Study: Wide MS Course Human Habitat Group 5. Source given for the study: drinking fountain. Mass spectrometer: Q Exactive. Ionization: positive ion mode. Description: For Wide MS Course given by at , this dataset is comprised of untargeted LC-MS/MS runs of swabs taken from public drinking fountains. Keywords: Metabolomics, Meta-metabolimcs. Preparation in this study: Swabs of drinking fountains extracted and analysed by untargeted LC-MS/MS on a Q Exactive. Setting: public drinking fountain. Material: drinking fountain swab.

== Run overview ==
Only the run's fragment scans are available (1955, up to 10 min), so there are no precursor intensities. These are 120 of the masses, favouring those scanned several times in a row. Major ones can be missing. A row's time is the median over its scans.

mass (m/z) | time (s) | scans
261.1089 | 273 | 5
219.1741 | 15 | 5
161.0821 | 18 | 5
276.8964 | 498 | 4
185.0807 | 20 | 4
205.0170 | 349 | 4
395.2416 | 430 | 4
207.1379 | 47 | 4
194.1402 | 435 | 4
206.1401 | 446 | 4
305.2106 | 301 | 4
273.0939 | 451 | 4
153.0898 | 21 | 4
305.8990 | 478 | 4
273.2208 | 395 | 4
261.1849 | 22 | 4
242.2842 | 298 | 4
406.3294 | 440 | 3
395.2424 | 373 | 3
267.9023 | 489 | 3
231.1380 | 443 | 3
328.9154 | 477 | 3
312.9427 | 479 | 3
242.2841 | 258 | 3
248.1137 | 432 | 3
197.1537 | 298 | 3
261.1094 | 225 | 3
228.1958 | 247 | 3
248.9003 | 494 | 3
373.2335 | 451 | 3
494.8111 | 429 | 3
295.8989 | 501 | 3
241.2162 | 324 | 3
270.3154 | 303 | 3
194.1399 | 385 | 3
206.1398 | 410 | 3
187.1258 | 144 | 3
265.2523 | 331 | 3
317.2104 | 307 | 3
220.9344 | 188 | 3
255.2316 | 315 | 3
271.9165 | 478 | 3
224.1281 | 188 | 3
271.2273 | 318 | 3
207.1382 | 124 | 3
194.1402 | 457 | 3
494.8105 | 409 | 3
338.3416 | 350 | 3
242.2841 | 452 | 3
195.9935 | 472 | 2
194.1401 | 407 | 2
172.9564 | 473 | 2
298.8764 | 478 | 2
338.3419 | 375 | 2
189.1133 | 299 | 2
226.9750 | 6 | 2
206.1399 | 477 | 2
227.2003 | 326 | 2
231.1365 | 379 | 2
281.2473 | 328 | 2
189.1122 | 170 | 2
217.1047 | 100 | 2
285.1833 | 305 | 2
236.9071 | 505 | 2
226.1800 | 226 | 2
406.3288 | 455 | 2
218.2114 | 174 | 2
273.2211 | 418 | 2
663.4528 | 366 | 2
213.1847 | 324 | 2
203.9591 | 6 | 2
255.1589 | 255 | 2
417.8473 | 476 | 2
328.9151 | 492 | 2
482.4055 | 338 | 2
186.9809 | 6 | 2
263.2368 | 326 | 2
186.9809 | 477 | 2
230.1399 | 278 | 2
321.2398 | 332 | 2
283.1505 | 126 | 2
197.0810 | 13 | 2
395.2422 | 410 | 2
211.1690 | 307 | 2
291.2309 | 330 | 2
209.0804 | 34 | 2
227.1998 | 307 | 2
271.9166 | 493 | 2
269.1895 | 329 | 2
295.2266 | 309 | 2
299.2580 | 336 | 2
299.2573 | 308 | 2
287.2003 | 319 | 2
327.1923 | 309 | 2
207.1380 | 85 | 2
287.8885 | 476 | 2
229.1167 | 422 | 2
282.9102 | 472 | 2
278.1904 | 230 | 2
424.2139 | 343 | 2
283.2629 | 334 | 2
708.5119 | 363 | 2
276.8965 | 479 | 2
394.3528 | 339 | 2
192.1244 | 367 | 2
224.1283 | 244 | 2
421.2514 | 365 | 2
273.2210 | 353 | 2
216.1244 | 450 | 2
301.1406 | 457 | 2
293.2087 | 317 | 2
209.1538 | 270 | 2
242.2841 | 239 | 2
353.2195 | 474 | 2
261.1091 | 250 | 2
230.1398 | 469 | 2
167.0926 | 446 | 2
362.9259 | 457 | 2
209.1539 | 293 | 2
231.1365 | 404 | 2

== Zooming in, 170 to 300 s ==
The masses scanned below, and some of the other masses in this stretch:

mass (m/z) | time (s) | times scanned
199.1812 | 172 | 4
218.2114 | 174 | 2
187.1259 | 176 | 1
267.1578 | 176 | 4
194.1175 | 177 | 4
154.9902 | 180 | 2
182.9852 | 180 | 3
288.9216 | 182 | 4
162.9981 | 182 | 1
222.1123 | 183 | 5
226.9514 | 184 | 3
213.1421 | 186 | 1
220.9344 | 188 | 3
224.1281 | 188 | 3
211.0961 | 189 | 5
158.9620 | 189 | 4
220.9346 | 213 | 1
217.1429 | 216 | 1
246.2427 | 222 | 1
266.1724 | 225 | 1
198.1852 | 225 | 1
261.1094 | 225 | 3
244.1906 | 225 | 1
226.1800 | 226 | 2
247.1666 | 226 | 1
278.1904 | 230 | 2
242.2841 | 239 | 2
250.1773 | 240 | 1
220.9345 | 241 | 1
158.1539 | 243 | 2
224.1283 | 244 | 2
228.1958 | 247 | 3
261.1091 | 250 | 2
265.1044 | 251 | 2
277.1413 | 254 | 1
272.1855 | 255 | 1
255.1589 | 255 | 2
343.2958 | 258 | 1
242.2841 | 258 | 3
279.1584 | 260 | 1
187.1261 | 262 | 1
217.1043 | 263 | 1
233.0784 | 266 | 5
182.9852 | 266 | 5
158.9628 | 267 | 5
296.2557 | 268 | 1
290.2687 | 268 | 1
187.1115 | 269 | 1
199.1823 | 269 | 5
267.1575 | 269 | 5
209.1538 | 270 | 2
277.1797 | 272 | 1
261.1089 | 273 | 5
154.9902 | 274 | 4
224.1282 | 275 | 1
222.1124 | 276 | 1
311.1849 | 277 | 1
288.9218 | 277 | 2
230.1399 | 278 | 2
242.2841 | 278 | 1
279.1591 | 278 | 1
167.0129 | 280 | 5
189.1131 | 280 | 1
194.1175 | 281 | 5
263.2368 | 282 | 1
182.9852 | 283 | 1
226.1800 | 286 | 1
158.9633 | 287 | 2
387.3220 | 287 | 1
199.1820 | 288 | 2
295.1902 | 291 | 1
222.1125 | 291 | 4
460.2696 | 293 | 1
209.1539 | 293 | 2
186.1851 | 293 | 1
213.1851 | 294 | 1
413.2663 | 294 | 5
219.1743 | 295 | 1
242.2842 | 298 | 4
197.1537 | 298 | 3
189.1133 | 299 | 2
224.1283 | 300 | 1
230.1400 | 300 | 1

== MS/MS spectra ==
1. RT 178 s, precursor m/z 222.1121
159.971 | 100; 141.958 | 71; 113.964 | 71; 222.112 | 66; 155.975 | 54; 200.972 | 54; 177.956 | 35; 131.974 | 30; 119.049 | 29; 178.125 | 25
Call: Best ion formula, uncertain: C12H16NO3+. This spectrum alone may not be enough to confirm it. Much of the strong signal is not assigned to this ion.

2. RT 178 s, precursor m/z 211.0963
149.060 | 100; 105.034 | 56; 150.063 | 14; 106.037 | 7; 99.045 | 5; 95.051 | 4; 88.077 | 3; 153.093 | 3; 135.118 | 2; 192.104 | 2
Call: Likely 2-(2-Hydroxyethoxy)ethyl benzoate, O=C(OCCOCCO)c1ccccc1 (C11H14O4, [M+H]+). (p = 0.75). Class: Benzene and substituted derivatives.
Fragment ions:
- 149.060 C9H9O2+ (piece *CCOC(=O)c1ccccc1)
- 105.034 C7H5O+ benzoyl
- 99.045 C5H7O2+
Candidates for C11H14O4 [M+H]+, with the chance of each:
- 0.75 2-(2-Hydroxyethoxy)ethyl benzoate, O=C(OCCOCCO)c1ccccc1
- 0.25 not listed

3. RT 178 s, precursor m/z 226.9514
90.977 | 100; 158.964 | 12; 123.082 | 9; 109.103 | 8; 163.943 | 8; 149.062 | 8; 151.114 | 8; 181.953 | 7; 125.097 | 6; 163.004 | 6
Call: Likely salt cluster ion. This scan alone may not settle the call. (p = 0.78)

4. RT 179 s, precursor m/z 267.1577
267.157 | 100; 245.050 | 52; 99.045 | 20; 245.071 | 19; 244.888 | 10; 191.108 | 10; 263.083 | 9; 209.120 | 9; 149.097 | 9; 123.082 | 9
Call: No formula scored well. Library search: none.

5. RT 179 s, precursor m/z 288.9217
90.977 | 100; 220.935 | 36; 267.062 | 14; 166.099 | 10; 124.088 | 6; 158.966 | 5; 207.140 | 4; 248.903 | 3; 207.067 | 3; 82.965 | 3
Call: Likely inorganic or metal-containing ion. (p = 0.80)

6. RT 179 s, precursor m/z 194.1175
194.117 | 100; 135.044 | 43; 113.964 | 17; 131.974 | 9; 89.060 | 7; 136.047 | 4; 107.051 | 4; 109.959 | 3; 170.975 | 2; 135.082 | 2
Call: Composition C11H16NO2+; not identified further. This scan alone may not settle the call. (p = 0.97).
Fragment ions:
- 194.117 C11H16NO2+ (precursor)
- 135.044 C8H7O2+

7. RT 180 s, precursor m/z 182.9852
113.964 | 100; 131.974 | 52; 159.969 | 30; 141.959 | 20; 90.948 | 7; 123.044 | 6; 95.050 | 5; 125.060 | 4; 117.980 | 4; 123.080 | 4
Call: Likely inorganic or metal-containing ion. (p = 0.80)

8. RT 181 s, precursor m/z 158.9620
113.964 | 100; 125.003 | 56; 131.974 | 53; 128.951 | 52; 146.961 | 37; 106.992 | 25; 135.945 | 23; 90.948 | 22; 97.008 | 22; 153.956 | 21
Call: Likely salt cluster ion. (p = 0.80)

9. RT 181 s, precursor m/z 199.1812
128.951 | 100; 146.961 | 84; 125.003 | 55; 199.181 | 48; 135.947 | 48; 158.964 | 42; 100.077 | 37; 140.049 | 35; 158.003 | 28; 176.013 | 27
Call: No formula scored well. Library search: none.

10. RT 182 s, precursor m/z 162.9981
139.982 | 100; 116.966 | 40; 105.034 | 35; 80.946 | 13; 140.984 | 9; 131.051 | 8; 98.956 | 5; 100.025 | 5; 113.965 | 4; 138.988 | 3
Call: Likely inorganic or metal-containing ion. (p = 0.80)

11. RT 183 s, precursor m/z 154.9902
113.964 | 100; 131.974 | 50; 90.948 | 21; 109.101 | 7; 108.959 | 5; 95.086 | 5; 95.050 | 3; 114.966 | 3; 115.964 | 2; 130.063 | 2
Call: Likely iron adduct ion: FeC4H7N2O+. (p = 0.92)

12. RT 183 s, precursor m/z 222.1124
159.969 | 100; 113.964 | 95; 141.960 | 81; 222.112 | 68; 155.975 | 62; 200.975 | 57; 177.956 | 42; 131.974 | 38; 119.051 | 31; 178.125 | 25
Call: Composition C12H16NO3+; not identified further. This scan alone may not settle the call. Much of the strong signal is not assigned to this ion.

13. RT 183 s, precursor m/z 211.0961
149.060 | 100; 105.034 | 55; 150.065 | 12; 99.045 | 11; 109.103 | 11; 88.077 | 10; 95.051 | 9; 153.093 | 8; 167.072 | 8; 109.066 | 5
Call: Tentatively 2-(2-Hydroxyethoxy)ethyl benzoate, O=C(OCCOCCO)c1ccccc1 or a related isomer (C11H14O4, [M+H]+). (p = 0.52). Class: Benzene and substituted derivatives.
Fragment ions:
- 149.060 C9H9O2+
- 109.066 C7H9O+
- 105.034 C7H5O+
Candidates for C11H14O4 [M+H]+, with the chance of each:
- 0.42 2-(2-Hydroxyethoxy)ethyl benzoate, O=C(OCCOCCO)c1ccccc1
- 0.58 not listed

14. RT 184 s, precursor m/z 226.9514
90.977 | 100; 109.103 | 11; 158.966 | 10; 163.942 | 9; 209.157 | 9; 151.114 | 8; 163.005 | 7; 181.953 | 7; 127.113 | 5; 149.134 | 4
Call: Likely salt cluster ion. (p = 0.80)

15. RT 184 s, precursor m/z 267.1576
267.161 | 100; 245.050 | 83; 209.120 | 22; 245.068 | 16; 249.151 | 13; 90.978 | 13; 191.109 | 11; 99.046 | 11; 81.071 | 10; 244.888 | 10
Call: No formula scored well. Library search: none.

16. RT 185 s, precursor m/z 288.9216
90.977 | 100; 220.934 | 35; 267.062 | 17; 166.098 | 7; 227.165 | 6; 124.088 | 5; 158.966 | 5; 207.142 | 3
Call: Likely inorganic or metal-containing ion. (p = 0.80)

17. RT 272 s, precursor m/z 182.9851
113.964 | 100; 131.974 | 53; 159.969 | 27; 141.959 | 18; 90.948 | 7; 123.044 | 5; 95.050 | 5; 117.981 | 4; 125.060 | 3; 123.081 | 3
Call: Likely inorganic or metal-containing ion. (p = 0.80)

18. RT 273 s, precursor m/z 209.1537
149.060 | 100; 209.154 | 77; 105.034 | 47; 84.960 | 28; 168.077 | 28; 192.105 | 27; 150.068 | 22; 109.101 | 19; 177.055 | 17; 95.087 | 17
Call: Best ion formula, uncertain: C13H21O2+. This scan alone may not settle the call. Much of the strong signal is not assigned to this ion.

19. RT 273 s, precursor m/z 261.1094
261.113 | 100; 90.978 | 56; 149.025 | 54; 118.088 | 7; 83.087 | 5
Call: Likely inorganic or metal-containing ion. This scan alone may not settle the call. (p = 0.78)

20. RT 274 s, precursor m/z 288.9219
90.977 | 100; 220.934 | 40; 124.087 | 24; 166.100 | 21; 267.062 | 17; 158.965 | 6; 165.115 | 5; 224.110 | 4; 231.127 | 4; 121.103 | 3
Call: Likely inorganic or metal-containing ion. (p = 0.80)

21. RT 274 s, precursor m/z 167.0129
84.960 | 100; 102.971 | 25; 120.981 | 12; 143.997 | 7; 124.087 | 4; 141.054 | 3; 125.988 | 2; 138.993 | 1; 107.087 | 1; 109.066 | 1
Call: Likely inorganic or metal-containing ion. (p = 0.80)

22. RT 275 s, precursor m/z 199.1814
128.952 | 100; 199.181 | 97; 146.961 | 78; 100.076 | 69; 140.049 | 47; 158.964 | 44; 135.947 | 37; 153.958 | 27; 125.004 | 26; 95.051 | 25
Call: Fragments with one fitting formula: 100.076 C5H10NO+. No formula scored well. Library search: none.

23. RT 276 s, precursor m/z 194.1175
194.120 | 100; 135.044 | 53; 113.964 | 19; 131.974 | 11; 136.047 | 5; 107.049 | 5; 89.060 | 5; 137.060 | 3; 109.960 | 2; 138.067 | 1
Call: Precursor loses C3H9N to 135.044. Fragments with one fitting formula: 107.049 C7H7O+, 89.060 C4H9O2+. No formula scored well. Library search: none.

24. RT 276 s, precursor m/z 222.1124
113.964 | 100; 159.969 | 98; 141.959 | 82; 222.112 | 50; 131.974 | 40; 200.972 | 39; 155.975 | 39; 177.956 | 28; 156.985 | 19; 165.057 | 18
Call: Composition C12H16NO3+; not identified further. This scan alone may not settle the call. Much of the strong signal is not assigned to this ion.

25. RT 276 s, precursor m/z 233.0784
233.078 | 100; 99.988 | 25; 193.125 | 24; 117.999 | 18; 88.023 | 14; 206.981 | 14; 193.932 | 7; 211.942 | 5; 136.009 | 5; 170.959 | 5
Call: Composition C11H14NaO4+; not identified further. Another ion of the same compound would help confirm this.

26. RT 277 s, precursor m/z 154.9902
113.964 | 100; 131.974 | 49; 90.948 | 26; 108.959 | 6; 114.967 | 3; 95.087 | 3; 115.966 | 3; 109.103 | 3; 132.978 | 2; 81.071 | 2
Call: Likely inorganic or metal-containing ion. (p = 0.80)

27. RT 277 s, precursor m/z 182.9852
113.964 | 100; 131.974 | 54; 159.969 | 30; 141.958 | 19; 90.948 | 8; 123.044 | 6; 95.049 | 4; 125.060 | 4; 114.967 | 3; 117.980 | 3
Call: Likely inorganic or metal-containing ion. (p = 0.80)

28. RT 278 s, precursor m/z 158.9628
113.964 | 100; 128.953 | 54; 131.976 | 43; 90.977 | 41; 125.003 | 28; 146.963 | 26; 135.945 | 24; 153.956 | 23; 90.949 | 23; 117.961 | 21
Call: Likely salt cluster ion. (p = 0.80)

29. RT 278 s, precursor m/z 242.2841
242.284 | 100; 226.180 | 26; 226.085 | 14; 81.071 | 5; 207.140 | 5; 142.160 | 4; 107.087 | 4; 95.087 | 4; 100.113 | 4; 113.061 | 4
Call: Composition C16H36N+; not identified further. This scan alone may not settle the call.

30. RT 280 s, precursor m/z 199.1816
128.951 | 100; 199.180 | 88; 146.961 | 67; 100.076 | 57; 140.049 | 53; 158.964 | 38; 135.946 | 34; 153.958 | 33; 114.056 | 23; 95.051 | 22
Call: Fragments with one fitting formula: 100.076 C5H10NO+. No formula scored well. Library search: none.

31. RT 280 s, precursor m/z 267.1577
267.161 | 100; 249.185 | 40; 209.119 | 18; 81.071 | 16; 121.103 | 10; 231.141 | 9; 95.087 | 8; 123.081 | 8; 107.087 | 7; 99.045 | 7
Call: No formula scored well. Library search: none.

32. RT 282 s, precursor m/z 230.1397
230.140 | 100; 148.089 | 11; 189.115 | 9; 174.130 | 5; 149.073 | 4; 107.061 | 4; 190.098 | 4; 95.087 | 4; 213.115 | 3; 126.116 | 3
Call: Composition C12H16N5+; not identified further. This scan alone may not settle the call.

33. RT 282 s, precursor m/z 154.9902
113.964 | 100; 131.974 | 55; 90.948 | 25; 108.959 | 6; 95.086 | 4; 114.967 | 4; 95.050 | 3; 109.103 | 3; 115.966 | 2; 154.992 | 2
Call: Likely iron adduct ion: FeC4H7N2O+. (p = 0.92)

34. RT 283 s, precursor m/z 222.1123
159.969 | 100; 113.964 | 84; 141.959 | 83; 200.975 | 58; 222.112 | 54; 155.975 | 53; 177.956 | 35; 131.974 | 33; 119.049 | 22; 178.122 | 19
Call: Best ion formula, uncertain: C12H16NO3+. This spectrum alone may not be enough to confirm it. Much of the strong signal is not assigned to this ion.

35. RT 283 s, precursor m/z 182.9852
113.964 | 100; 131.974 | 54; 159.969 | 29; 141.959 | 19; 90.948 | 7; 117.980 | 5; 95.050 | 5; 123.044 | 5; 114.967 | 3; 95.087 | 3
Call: Likely inorganic or metal-containing ion. (p = 0.80)

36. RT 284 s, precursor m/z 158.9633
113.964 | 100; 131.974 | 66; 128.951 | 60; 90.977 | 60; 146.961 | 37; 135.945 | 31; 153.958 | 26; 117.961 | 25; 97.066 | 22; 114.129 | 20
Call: Likely salt cluster ion. (p = 0.80)

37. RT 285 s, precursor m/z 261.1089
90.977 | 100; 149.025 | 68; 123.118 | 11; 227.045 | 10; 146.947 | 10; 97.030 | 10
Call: Likely inorganic or metal-containing ion. This scan alone may not settle the call. (p = 0.71)

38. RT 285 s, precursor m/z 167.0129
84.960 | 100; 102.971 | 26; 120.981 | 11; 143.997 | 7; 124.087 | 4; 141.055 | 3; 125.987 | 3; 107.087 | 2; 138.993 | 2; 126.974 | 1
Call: Likely inorganic or metal-containing ion. (p = 0.80)

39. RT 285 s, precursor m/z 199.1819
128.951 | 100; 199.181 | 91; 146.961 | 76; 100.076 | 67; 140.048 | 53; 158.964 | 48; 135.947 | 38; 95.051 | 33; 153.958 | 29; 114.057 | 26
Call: Fragments with one fitting formula: 100.076 C5H10NO+. No formula scored well. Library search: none.

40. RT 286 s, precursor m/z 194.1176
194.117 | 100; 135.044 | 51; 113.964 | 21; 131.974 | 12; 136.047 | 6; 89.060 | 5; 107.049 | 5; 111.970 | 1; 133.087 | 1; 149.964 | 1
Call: Composition C11H16NO2+; not identified further. This scan alone may not settle the call. (p = 0.97).
Fragment ions:
- 194.117 C11H16NO2+ (precursor)
- 135.044 C8H7O2+
- 107.049 C7H7O+

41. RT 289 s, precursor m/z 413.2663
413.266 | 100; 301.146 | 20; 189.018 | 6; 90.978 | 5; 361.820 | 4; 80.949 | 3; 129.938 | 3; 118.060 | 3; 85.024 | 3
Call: Best ion formula, uncertain: C24H38NaO4+.

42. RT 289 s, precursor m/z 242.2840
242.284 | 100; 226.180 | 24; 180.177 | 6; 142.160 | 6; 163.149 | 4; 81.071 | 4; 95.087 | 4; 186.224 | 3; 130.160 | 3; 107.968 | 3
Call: Composition C16H36N+; not identified further. This scan alone may not settle the call.

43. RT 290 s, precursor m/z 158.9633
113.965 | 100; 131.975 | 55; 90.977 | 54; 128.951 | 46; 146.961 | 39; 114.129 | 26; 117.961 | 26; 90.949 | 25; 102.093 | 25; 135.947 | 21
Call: Likely salt cluster ion. (p = 0.80)

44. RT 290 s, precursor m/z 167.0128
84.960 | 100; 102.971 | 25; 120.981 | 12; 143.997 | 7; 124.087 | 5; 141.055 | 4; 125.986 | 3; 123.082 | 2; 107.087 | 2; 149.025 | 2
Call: Likely inorganic or metal-containing ion. (p = 0.80)

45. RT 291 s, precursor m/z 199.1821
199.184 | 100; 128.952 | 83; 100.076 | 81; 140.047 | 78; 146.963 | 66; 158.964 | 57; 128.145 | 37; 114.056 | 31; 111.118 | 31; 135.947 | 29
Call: Fragments with one fitting formula: 100.076 C5H10NO+. No formula scored well. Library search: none.

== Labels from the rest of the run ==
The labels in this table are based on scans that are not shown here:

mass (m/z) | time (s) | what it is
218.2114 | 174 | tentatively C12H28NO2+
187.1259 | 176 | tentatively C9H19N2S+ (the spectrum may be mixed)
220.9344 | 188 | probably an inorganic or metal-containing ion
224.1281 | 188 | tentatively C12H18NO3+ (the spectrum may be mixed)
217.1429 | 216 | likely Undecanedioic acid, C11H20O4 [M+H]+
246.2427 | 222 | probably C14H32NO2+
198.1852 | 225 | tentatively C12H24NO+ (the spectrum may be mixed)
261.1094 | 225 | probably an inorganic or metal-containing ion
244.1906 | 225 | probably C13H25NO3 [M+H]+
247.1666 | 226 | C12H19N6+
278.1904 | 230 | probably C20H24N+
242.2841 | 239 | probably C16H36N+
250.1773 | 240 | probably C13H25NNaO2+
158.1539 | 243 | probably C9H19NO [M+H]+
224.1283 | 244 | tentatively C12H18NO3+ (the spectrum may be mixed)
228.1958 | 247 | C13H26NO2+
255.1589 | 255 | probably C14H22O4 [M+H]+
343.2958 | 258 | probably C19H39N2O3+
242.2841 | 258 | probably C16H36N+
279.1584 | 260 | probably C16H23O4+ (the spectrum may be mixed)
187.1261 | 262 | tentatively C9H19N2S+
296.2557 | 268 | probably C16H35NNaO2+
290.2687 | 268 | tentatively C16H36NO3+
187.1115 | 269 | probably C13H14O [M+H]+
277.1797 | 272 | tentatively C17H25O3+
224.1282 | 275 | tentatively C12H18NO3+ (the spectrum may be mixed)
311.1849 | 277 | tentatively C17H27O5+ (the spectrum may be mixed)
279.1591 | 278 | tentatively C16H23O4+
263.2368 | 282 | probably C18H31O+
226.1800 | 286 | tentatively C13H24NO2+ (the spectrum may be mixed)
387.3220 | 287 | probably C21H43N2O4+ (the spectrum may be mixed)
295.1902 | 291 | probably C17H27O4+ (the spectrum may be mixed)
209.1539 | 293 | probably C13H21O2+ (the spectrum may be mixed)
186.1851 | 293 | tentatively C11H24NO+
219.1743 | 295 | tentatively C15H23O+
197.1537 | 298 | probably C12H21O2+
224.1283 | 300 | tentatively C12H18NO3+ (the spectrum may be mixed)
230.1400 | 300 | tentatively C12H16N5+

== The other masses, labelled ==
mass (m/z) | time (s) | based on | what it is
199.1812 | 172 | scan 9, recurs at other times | not assigned (perhaps background, or a peak's tail)
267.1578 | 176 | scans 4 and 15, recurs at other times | not assigned (perhaps background, or a peak's tail)
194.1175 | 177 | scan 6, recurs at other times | probably C11H16NO2+ (perhaps background, or a peak's tail)
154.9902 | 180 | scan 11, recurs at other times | probably an iron adduct ion (perhaps background, or a peak's tail)
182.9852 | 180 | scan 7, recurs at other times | probably an inorganic or metal-containing ion (perhaps background, or a peak's tail)
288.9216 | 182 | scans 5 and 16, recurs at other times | probably an inorganic or metal-containing ion (perhaps background, or a peak's tail)
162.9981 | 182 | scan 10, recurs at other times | probably an inorganic or metal-containing ion (perhaps background, or a peak's tail)
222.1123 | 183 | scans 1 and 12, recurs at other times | tentatively C12H16NO3+ (the spectrum may be mixed) (perhaps background, or a peak's tail)
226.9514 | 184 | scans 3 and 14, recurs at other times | probably a salt cluster ion (perhaps background, or a peak's tail)
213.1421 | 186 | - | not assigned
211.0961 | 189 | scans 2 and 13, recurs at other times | likely 2-(2-Hydroxyethoxy)ethyl benzoate, C11H14O4 [M+H]+, usually a lab contaminant (perhaps background, or a peak's tail)
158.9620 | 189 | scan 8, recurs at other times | probably a salt cluster ion (perhaps background, or a peak's tail)
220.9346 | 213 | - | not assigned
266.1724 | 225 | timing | probably [M+Na]+ of the molecule that gives 244.1906 (C13H25NO3)
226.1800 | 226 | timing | probably [M+H-H2O]+ of the molecule that gives 244.1906 (C13H25NO3)
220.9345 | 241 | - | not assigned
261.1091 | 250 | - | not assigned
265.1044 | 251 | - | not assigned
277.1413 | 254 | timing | probably [M+Na]+ of the molecule that gives 255.1589 (C14H22O4)
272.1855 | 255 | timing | probably [M+NH4]+ of the molecule that gives 255.1589 (C14H22O4)
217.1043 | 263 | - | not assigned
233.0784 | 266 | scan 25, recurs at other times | probably C11H14NaO4+ (perhaps background, or a peak's tail)
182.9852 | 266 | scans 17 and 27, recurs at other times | probably an inorganic or metal-containing ion (perhaps background, or a peak's tail)
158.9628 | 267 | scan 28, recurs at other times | probably a salt cluster ion (perhaps background, or a peak's tail)
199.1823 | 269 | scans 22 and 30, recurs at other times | not assigned (perhaps background, or a peak's tail)
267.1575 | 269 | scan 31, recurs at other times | not assigned (perhaps background, or a peak's tail)
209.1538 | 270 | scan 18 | tentatively C13H21O2+ (the spectrum may be mixed)
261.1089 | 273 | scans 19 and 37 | probably an inorganic or metal-containing ion
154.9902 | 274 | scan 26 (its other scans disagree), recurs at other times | probably an inorganic or metal-containing ion (perhaps background, or a peak's tail)
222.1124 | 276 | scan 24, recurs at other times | probably C12H16NO3+ (the spectrum may be mixed) (perhaps background, or a peak's tail)
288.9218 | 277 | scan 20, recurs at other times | probably an inorganic or metal-containing ion (perhaps background, or a peak's tail)
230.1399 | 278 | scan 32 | probably C12H16N5+
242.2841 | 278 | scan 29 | probably C16H36N+
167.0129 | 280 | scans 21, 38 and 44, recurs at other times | probably an inorganic or metal-containing ion (perhaps background, or a peak's tail)
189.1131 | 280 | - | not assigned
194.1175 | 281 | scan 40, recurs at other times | probably C11H16NO2+ (perhaps background, or a peak's tail)
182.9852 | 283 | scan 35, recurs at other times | probably an inorganic or metal-containing ion (perhaps background, or a peak's tail)
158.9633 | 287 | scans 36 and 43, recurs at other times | probably a salt cluster ion (perhaps background, or a peak's tail)
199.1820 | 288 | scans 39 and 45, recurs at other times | not assigned (perhaps background, or a peak's tail)
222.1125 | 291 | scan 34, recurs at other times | tentatively C12H16NO3+ (the spectrum may be mixed) (perhaps background, or a peak's tail)
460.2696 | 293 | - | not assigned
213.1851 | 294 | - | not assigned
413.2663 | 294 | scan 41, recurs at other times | tentatively C24H38NaO4+ (perhaps background, or a peak's tail)
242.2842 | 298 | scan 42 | probably C16H36N+
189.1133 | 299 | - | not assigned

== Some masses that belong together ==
- At 225 s, 3 masses probably come from one molecule, C13H25NO3: 244.1906 [M+H]+, 266.1724 [M+Na]+ and 226.1800 [M+H-H2O]+.
- At 255 s, 3 masses probably come from one molecule, C14H22O4: 255.1589 [M+H]+, 277.1413 [M+Na]+ and 272.1855 [M+NH4]+.